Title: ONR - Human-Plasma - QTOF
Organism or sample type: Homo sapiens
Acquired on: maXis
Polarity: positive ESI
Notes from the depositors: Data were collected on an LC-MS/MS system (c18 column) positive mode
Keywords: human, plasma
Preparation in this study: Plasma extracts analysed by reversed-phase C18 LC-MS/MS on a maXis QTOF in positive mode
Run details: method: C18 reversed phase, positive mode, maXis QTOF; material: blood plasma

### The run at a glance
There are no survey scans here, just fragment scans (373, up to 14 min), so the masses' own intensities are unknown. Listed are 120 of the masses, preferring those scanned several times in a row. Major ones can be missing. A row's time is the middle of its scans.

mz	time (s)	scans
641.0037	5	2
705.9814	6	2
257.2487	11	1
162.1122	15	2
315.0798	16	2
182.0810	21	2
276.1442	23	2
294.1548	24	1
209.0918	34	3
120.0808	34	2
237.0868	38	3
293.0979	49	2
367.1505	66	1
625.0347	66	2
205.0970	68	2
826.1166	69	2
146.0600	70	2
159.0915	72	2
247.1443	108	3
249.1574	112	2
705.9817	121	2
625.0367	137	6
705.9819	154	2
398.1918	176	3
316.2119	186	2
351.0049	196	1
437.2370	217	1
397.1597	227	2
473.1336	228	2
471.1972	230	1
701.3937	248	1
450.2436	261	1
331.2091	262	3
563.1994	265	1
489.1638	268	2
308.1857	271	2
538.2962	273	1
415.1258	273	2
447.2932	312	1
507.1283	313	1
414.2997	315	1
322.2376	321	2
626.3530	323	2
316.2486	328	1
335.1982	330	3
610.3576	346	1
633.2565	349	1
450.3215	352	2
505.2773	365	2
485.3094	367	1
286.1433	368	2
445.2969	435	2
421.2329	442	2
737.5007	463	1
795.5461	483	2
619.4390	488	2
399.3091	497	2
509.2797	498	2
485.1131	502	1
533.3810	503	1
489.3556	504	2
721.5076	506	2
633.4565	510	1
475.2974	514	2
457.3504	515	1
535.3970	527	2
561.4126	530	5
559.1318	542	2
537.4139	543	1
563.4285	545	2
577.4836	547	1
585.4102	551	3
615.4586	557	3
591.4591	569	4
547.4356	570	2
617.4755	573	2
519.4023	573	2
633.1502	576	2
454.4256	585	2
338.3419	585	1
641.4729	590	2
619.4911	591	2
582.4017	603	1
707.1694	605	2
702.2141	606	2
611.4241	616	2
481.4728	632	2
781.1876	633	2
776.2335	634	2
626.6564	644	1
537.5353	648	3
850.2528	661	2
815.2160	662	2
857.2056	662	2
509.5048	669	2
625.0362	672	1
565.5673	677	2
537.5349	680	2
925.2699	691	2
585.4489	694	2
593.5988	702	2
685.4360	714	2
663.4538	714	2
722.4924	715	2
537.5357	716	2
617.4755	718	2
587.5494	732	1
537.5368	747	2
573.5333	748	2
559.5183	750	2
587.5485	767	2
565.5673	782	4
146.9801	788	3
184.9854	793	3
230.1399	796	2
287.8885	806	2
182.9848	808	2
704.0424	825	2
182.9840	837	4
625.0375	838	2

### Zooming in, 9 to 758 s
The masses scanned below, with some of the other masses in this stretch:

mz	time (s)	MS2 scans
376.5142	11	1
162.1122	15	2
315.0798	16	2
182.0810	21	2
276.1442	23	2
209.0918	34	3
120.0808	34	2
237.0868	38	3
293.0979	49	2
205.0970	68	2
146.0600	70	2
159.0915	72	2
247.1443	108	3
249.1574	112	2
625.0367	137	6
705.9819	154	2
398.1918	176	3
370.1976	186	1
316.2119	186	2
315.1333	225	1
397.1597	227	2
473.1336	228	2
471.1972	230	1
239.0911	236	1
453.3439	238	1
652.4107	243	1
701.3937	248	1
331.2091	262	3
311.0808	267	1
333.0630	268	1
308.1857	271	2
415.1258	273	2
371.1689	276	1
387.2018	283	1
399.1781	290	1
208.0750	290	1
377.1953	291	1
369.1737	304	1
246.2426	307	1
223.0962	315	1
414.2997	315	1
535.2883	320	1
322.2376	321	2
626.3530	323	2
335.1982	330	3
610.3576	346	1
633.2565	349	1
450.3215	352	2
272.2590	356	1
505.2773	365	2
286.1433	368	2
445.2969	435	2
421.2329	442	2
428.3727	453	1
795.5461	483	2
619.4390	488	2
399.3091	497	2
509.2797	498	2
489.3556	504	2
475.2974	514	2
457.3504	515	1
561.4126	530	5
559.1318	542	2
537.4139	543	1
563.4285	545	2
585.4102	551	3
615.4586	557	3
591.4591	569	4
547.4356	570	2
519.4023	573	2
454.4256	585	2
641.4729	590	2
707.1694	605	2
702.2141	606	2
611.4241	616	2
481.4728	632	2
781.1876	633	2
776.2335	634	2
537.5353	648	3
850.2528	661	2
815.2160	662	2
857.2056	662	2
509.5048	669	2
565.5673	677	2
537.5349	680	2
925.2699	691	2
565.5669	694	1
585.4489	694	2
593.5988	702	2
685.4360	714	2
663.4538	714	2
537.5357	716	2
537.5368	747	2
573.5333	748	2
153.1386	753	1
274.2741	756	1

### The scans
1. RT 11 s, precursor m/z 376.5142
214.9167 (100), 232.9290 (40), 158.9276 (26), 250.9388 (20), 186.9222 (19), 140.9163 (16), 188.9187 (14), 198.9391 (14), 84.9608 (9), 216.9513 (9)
Reads as inorganic or metal-containing ion. (p = 0.80)

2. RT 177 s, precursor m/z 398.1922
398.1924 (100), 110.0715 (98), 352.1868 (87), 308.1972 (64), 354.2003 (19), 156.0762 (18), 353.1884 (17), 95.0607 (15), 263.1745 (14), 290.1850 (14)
C18H28N3O7+; most likely C18H27N3O7 as [M+H]+. No structure assigned. (p = 0.90).
Possible structures for C18H27N3O7 [M+H]+ (probability): O=C(CCCCCCCCC(C(=O)O)C(=O)O)NC(Cc1cnc[nH]1)C(=O)O (in silico): 0.17; other: 0.83
Peak assignments: 95.0607 = C5H7N2+; 110.0715 = C5H8N3+; 156.0762 = C6H10N3O2+; 263.1745 = C15H23N2O2+; 308.1972 = C16H26N3O3+ (loss of C2H2O4); 352.1868 = C17H26N3O5+ (loss of CH2O2); 398.1924 = C18H28N3O7+ precursor

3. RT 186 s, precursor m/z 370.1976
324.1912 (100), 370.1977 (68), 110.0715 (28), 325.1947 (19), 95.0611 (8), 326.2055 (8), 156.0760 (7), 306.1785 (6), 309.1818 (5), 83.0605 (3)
C17H28N3O6+; most likely C17H27N3O6 as [M+H]+. No structure assigned. (p = 0.86). Class: Carboxylic acids and derivatives.
Possible structures for C17H27N3O6 [M+H]+ (probability): O=C(O)CCCCCCCCC(O)C(=O)NC(Cc1cnc[nH]1)C(=O)O (in silico): 0.09; O=C(O)CCCCCCCC(O)CC(=O)NC(Cc1cnc[nH]1)C(=O)O (in silico): 0.05; other: 0.86
Peak assignments: 95.0611 = C5H7N2+; 110.0715 = C5H8N3+; 156.0760 = C6H10N3O2+; 309.1818 = C16H25N2O4+ (loss of CH3NO2); 324.1912 = C16H26N3O4+ (loss of CH2O2); 370.1977 = C17H28N3O6+ precursor

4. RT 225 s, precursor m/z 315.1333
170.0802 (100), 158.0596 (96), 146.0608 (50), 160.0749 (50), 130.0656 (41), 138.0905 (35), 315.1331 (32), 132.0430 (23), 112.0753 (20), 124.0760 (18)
C17H19N2O4+; most likely C17H18N2O4 as [M+H]+. No structure assigned. (p = 0.86).
Peak assignments: 112.0753 = C6H10NO+; 124.0760 = C7H10NO+; 130.0656 = C9H8N+; 138.0905 = C8H12NO+; 146.0608 = C9H8NO+; 158.0596 = C10H8NO+; 160.0749 = C10H10NO+; 170.0802 = C8H12NO3+; 315.1331 = C17H19N2O4+ precursor

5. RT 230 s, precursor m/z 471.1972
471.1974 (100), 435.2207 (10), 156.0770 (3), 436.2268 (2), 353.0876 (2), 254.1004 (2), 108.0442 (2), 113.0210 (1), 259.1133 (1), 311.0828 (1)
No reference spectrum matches. No confident formula. Neutral losses: HCl to 435.2207. Fragments with one fitting formula: 156.0770 C6H10N3O2+, 108.0442 C6H6NO+.

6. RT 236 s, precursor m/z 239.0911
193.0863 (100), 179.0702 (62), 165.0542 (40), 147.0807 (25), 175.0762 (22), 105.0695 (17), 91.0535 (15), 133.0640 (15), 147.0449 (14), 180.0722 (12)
C12H15O5+; most likely C12H14O5 as [M+H]+. No structure assigned. (p = 0.78).
Possible structures for C12H14O5 [M+H]+ (probability): 3-carboxy-4-methyl-5-propylene-2-furanpropanoic acid, CC=Cc1oc(CCC(=O)O)c(C(=O)O)c1C: 0.34; 3,4-dimethyl-5-carboxyethyl-2-furanacrylic acid, Cc1c(C=CC(=O)O)oc(CCC(=O)O)c1C: 0.05; other: 0.61
Peak assignments: 91.0535 = C7H7+; 105.0695 = C8H9+; 133.0640 = C9H9O+; 147.0449 = C9H7O2+ (loss of C3H8O3); 147.0807 = C10H11O+ (loss of C2H4O4); 165.0542 = C9H9O3+ (loss of C3H6O2); 175.0762 = C11H11O2+ (loss of CH2O2 + H2O); 179.0702 = C10H11O3+ (loss of C2H4O2); 193.0863 = C11H13O3+ (loss of CH2O2)

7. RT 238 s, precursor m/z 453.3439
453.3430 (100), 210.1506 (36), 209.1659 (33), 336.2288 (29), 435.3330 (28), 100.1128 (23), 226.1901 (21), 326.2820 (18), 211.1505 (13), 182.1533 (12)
Ion formula C24H45N4O4+; adduct and structure open.

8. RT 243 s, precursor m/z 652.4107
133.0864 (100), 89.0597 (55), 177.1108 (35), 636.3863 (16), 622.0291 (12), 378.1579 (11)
Tentatively HO-PEG14-OH, OCCOCCOCCOCCOCCOCCOCCOCCOCCOCCOCCOCCOCCOCCO (C28H58O15, [M+NH4]+). (p = 0.59). Class: Organooxygen compounds.
Possible structures for C28H58O15 [M+NH4]+ (probability): HO-PEG14-OH, OCCOCCOCCOCCOCCOCCOCCOCCOCCOCCOCCOCCOCCOCCO: 0.59; other: 0.41
Peak assignments: 89.0597 = C4H9O2+; 133.0864 = C6H13O3+

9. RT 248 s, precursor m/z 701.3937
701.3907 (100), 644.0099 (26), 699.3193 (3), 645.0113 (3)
Tentative composition C30H62NaO16+. This ion alone may not settle the call.

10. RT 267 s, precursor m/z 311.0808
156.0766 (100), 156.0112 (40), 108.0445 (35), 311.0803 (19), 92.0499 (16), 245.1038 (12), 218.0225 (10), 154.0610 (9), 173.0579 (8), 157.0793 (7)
Likely Sulfadimethoxine, COc1cc(NS(=O)(=O)c2ccc(N)cc2)nc(OC)n1 (C12H14N4O4S, [M+H]+). (p = 0.79). Class: Benzene and substituted derivatives.
Possible structures for C12H14N4O4S [M+H]+ (probability): Sulfadimethoxine, COc1cc(NS(=O)(=O)c2ccc(N)cc2)nc(OC)n1: 0.79; sulphamoprine, COc1cc(OC)nc(NS(=O)(=O)c2ccc(N)cc2)n1: 0.09; Sulfadoxine, COc1ncnc(NS(=O)(=O)c2ccc(N)cc2)c1OC: 0.05; other: 0.07
Peak assignments: 92.0499 = C6H6N+ from *c1ccc(N)cc1; 108.0445 = C6H6NO+; 154.0610 = C6H8N3O2+ from *Nc1cc(OC)nc(OC)n1; 156.0112 = C6H6NO2S+ from *S(=O)(=O)c1ccc(N)cc1; 156.0766 = C6H10N3O2+ from *Nc1cc(OC)nc(OC)n1; 218.0225 = C6H8N3O4S+ from *S(=O)(=O)Nc1cc(OC)nc(OC)n1; 245.1038 = C12H13N4O2+ (loss of H2O2S); 311.0803 = C12H15N4O4S+ precursor

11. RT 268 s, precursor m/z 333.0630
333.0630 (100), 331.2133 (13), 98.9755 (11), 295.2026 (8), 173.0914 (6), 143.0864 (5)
Comes out with scan 10, and together they fit one molecule, C12H14N4O4S, as [M+H]+ there and [M+Na]+ here. So this ion is probably C12H14N4NaO4S+.

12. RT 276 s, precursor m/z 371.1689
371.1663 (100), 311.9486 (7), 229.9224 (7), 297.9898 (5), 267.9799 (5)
Tentative composition C16H28NaO8+. A better scan would help confirm this.

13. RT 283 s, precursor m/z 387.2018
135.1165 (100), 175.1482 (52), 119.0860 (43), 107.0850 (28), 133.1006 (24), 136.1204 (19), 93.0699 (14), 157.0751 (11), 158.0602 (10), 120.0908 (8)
C19H31O8+; most likely C19H30O8 as [M+H]+. No structure assigned. (p = 0.76).
Peak assignments: 93.0699 = C7H9+; 107.0850 = C8H11+; 119.0860 = C9H11+; 133.1006 = C10H13+; 135.1165 = C10H15+; 175.1482 = C13H19+

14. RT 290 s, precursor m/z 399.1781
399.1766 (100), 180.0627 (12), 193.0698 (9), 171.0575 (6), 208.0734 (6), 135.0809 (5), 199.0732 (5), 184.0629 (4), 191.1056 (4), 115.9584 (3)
Likely Bisphenol A bis(2,3-dihydroxypropyl) ether, CC(C)(c1ccc(OCC(O)CO)cc1)c1ccc(OCC(O)CO)cc1 (C21H28O6, [M+Na]+). A better scan would help confirm this. (p = 0.74).
Possible structures for C21H28O6 [M+Na]+ (probability): Bisphenol A bis(2,3-dihydroxypropyl) ether, CC(C)(c1ccc(OCC(O)CO)cc1)c1ccc(OCC(O)CO)cc1: 0.74; other: 0.26
Peak assignments: 135.0809 = C9H11O+; 191.1056 = C12H15O2+; 193.0698 = C7H13O6+; 199.0732 = C11H12NaO2+; 208.0734 = C11H12O4+•; 399.1766 = C21H28NaO6+ precursor

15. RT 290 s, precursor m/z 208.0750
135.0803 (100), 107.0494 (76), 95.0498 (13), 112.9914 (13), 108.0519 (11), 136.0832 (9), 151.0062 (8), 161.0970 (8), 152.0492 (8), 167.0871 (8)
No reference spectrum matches. No confident formula. Fragments with one fitting formula: 107.0494 C7H7O+.

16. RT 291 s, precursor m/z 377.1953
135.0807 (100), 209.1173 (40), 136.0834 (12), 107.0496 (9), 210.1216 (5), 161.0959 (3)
Comes out with scan 14, and together they fit one molecule, C21H28O6, as [M+Na]+ there and [M+H]+ here. Likely Bisphenol A bis(2,3-dihydroxypropyl) ether, CC(C)(c1ccc(OCC(O)CO)cc1)c1ccc(OCC(O)CO)cc1 (C21H28O6, [M+H]+). (p = 0.85). Class: Benzene and substituted derivatives.
Possible structures for C21H28O6 [M+H]+ (probability): Bisphenol A bis(2,3-dihydroxypropyl) ether, CC(C)(c1ccc(OCC(O)CO)cc1)c1ccc(OCC(O)CO)cc1: 0.85; other: 0.15
Peak assignments: 107.0496 = C7H7O+; 135.0807 = C9H11O+; 209.1173 = C12H17O3+ from *C(C)(C)c1ccc(OCC(O)CO)cc1

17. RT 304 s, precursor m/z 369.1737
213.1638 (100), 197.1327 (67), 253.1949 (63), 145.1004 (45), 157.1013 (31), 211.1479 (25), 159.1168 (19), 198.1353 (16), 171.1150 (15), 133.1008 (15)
[M+H]+ of C19H28O5S; probably dehydroepiandrosterone sulfate, CC12CCC3C(CC=C4CC(OS(=O)(=O)O)CCC43C)C1CCC2=O or a near isomer. (p = 0.85). Class: Steroids and steroid derivatives.
Possible structures for C19H28O5S [M+H]+ (probability): dehydroepiandrosterone sulfate, CC12CCC3C(CC=C4CC(OS(=O)(=O)O)CCC43C)C1CCC2=O: 0.43; CC1CC2C(CC=C3CC(OS(=O)(=O)O)CCC32C)C2CCC(=O)C12: 0.16; CC12CCC3C(CC=C4CC(OSOOO)CCC43C)C1CCC2=O: 0.03; other: 0.38
Peak assignments: 133.1008 = C10H13+; 145.1004 = C11H13+; 157.1013 = C12H13+; 159.1168 = C12H15+; 197.1327 = C15H17+; 211.1479 = C16H19+; 213.1638 = C16H21+

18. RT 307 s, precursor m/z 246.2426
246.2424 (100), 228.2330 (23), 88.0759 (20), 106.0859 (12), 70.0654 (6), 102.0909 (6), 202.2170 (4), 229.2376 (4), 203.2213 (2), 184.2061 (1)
Ion formula C14H32NO2+; adduct and structure open. (p = 1.00).
Peak assignments: 184.2061 = C12H26N+ (loss of C2H6O2); 202.2170 = C12H28NO+ (loss of C2H4O); 246.2424 = C14H32NO2+ precursor

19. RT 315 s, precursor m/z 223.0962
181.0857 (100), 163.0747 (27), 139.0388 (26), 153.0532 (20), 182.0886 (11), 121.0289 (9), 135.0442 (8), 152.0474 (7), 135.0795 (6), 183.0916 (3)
Ion formula C12H15O4+; adduct and structure open. (p = 1.00). Class: Fatty Acyls.
Peak assignments: 121.0289 = C7H5O2+; 135.0442 = C8H7O2+ (loss of C4H8O2); 135.0795 = C9H11O+ (loss of C3H4O3); 139.0388 = C7H7O3+ (loss of C5H8O); 163.0747 = C10H11O2+ (loss of C2H4O2); 181.0857 = C10H13O3+ (loss of C2H2O)

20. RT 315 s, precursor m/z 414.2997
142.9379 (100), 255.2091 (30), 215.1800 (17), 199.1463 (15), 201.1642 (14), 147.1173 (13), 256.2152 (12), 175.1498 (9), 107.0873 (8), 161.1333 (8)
Ion formula C26H40NO3+; adduct and structure open. May be an in-source fragment. Much of the strong signal is not assigned to this ion.

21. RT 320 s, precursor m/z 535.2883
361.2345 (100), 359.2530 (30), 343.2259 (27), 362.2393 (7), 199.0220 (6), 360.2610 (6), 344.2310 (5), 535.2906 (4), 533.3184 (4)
C27H44NaO9+; most likely C27H44O9 as [M+Na]+. No structure assigned. (p = 0.91). Class: Steroids and steroid derivatives. A better scan would help confirm this.
Possible structures for C27H44O9 [M+Na]+ (probability): Pregnanetriol 3a-O-b-glucuronide, CC(O)C1(O)CCC2C3CCC4CC(OC5OC(C(=O)O)C(O)C(O)C5O)CCC4(C)C3CCC21C: 0.08; CC(O)C1CCC2C3CC(O)C4CC(OC5OC(C(=O)O)C(O)C(O)C5O)CCC4(C)C3CCC12C: 0.04; other: 0.88
Peak assignments: 199.0220 = C6H8NaO6+; 343.2259 = C22H31O3+; 361.2345 = C20H34NaO4+; 535.2906 = C27H44NaO9+ precursor

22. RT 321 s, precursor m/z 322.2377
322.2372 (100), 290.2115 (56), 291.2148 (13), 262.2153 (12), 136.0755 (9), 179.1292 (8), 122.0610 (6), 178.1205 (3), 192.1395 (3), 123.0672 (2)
C19H32NO3+; most likely C19H31NO3 as [M+H]+. No structure assigned. A better scan would help confirm this. (p = 0.92).
Peak assignments: 136.0755 = C8H10NO+; 290.2115 = C18H28NO2+ (loss of CH4O); 322.2372 = C19H32NO3+ precursor

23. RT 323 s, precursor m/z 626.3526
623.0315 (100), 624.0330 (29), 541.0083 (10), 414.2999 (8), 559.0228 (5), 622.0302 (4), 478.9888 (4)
Ion formula C32H52NO11+; adduct and structure open. Much of the strong signal is not assigned to this ion.

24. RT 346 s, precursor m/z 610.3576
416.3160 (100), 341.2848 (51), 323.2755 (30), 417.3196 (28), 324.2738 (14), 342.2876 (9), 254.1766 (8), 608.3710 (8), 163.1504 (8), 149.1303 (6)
Tentatively CC(CCC(=O)NCC(=O)O)C1CCC2C3CCC4CC(OC5OC(C(=O)O)C(O)C(O)C5O)CCC4(C)C3CCC12C or a related isomer (C32H51NO10, [M+H]+). (p = 0.51). Class: Steroids and steroid derivatives. A better scan would help confirm this.
Possible structures for C32H51NO10 [M+H]+ (probability): CC(CCC(=O)NCC(=O)O)C1CCC2C3CCC4CC(OC5OC(C(=O)O)C(O)C(O)C5O)CCC4(C)C3CCC12C: 0.27; CC(CCC(=O)NCC(=O)O)C1CCC2C3CCC4CC(OC(=O)C(O)C(O)C(O)C(O)C=O)CCC4(C)C3CCC12C (in silico): 0.03; other: 0.70
Peak assignments: 341.2848 = C24H37O+; 416.3160 = C26H42NO3+

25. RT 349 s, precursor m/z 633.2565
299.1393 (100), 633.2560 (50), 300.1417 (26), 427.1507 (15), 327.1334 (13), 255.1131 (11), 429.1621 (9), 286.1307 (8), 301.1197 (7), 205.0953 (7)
Tentative composition C33H37N4O9+. (p = 0.66).
Peak assignments: 255.1131 = C15H15N2O2+; 299.1393 = C17H19N2O3+; 327.1334 = C18H19N2O4+; 427.1507 = C22H23N2O7+; 429.1621 = C17H25N4O9+; 633.2560 = C33H37N4O9+ precursor

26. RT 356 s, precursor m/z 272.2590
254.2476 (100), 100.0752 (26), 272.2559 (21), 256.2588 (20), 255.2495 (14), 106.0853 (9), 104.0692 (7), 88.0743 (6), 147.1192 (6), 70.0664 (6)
Tentative composition C16H34NO2+. A better scan would help confirm this. (p = 0.80).
Possible structures for C16H33NO2 [M+H]+ (probability): 2-(Dodecyldimethylammonio)acetate, CCCCCCCCCCCC[N+](C)(C)CC(=O)[O-]: 0.32; 4-dodecyl-4-oxidomorpholin-4-ium, CCCCCCCCCCCC[N+]1([O-])CCOCC1: 0.04; other: 0.64
Peak assignments: 100.0752 = C5H10NO+; 106.0853 = C4H12NO2+; 254.2476 = C16H32NO+ (loss of H2O); 272.2559 = C16H34NO2+ precursor

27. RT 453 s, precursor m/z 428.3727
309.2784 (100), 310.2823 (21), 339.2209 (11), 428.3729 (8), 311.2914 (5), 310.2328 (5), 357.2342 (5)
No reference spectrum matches. Ranked ion formulas (unconfirmed): C25H50NO4+ 0.20.

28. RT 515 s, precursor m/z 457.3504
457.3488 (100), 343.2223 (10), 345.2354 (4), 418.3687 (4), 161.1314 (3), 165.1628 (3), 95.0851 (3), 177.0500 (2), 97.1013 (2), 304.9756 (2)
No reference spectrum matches. No confident formula. Fragments with one fitting formula: 97.1013 C7H13+, 95.0851 C7H11+.

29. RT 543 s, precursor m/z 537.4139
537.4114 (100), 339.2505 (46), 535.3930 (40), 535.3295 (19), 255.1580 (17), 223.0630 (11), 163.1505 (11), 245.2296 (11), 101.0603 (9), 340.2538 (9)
Tentative composition C32H57O6+. A better scan would help confirm this.

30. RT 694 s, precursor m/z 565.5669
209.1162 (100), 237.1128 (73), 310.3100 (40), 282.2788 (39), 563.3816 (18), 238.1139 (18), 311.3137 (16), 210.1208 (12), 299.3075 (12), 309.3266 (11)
Tentative composition C36H73N2O2+. This spectrum alone may not be enough to confirm it.

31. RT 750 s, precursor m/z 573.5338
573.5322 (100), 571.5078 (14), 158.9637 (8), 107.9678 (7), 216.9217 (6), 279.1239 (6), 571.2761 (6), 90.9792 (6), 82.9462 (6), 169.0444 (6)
Reads as inorganic or metal-containing ion. (p = 0.65)

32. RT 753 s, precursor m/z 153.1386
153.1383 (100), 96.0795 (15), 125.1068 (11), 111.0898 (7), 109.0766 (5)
Ion formula C9H17N2+; adduct and structure open. A better scan would help confirm this.

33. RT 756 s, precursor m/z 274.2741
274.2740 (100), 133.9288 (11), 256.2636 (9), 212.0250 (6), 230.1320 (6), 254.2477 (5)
C16H36NO2+; most likely C16H35NO2 as [M+H]+. No structure assigned.

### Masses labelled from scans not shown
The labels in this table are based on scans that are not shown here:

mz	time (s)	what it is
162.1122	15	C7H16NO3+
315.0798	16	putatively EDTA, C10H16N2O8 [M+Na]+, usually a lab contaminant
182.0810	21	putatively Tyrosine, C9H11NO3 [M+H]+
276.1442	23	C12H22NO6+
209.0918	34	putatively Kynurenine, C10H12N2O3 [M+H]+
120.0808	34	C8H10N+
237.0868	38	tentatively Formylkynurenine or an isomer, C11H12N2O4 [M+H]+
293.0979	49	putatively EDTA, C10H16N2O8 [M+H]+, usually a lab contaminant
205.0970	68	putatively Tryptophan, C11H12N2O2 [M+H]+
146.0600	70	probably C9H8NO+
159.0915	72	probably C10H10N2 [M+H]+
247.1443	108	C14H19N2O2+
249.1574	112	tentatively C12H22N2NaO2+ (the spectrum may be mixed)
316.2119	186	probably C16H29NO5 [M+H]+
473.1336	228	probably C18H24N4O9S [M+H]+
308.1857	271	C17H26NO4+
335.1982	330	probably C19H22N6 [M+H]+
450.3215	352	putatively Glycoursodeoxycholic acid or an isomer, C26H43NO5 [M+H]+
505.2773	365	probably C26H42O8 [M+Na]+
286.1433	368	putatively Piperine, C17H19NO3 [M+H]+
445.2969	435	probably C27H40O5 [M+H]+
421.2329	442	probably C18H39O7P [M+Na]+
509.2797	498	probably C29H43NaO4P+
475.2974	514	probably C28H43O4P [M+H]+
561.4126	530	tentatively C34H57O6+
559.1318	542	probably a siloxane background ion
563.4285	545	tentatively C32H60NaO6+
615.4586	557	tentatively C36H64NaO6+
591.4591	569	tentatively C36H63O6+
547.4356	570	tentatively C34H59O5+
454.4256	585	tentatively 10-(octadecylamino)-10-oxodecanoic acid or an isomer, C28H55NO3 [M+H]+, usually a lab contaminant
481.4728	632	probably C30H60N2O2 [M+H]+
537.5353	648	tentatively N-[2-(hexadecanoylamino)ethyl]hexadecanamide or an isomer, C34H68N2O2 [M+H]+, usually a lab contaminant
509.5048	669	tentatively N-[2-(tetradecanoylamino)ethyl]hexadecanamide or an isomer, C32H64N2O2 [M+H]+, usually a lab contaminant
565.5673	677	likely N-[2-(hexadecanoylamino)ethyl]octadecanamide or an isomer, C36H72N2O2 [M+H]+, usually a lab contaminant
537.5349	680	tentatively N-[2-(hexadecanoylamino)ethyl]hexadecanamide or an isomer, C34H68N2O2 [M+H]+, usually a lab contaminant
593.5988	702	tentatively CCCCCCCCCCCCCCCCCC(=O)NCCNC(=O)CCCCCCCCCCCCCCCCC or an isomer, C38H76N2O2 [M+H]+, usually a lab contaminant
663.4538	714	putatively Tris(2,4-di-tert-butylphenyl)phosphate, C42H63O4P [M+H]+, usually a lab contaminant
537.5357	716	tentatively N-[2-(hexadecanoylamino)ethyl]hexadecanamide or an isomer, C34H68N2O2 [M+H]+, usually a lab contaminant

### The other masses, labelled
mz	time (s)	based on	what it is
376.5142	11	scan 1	probably an inorganic or metal-containing ion
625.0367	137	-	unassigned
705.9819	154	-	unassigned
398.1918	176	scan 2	probably C18H27N3O7 [M+H]+
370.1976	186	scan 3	probably C17H27N3O6 [M+H]+
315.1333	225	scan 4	probably C17H18N2O4 [M+H]+
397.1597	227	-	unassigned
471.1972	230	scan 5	unassigned
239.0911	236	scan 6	probably C12H14O5 [M+H]+
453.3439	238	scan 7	probably C24H45N4O4+
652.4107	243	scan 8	tentatively HO-PEG14-OH, C28H58O15 [M+NH4]+, usually a lab contaminant
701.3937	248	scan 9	tentatively C30H62NaO16+
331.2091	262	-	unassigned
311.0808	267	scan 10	likely Sulfadimethoxine, C12H14N4O4S [M+H]+, often an added standard
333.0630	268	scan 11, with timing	probably [M+Na]+ of the molecule that gives 311.0808 (likely Sulfadimethoxine), often an added standard
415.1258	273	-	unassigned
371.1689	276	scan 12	tentatively C16H28NaO8+
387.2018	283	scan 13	probably C19H30O8 [M+H]+
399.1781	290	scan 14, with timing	probably [M+Na]+ of the molecule that gives 377.1953 (likely Bisphenol A bis(2,3-dihydroxypropyl) ether), usually a lab contaminant
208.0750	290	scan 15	unassigned
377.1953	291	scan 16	likely Bisphenol A bis(2,3-dihydroxypropyl) ether, C21H28O6 [M+H]+, usually a lab contaminant
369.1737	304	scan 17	likely dehydroepiandrosterone sulfate or an isomer, C19H28O5S [M+H]+
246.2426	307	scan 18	C14H32NO2+
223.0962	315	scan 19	C12H15O4+
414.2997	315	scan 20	probably C26H40NO3+ (the spectrum may be mixed)
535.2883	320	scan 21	probably C27H44O9 [M+Na]+
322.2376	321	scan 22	probably C19H31NO3 [M+H]+
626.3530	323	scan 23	probably C32H52NO11+ (the spectrum may be mixed)
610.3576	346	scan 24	tentatively CC(CCC(=O)NCC(=O)O)C1CCC2C3CCC4CC(OC5OC(C(=O)O)C(O)C(O)C5O)CCC4(C)C3CCC12C or an isomer, C32H51NO10 [M+H]+
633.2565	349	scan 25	tentatively C33H37N4O9+
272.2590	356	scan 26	tentatively C16H34NO2+
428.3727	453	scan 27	unassigned
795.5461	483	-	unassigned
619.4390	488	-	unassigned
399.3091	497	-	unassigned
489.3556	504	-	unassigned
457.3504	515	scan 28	unassigned
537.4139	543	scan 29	tentatively C32H57O6+
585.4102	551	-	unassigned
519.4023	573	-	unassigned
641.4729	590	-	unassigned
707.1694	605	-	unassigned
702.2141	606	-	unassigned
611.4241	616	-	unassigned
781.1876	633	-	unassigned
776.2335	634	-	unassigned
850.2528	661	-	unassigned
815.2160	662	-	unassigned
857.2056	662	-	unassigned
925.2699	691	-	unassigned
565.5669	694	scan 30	tentatively C36H73N2O2+
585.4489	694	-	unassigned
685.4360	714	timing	probably [M+Na]+ of the molecule that gives 663.4538 (putatively Tris(2,4-di-tert-butylphenyl)phosphate), usually a lab contaminant
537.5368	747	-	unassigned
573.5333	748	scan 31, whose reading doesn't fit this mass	unassigned
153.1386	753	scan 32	probably C9H17N2+
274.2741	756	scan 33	probably C16H35NO2 [M+H]+

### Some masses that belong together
- At 267 s, 2 masses probably come from one molecule, likely Sulfadimethoxine (C12H14N4O4S), often an added standard: 311.0808 [M+H]+ and 333.0630 [M+Na]+.
- At 291 s, 2 masses probably come from one molecule, likely Bisphenol A bis(2,3-dihydroxypropyl) ether (C21H28O6), usually a lab contaminant: 377.1953 [M+H]+ and 399.1781 [M+Na]+.
- At 714 s, 2 masses probably come from one molecule, putatively Tris(2,4-di-tert-butylphenyl)phosphate (C42H63O4P), usually a lab contaminant: 663.4538 [M+H]+ and 685.4360 [M+Na]+.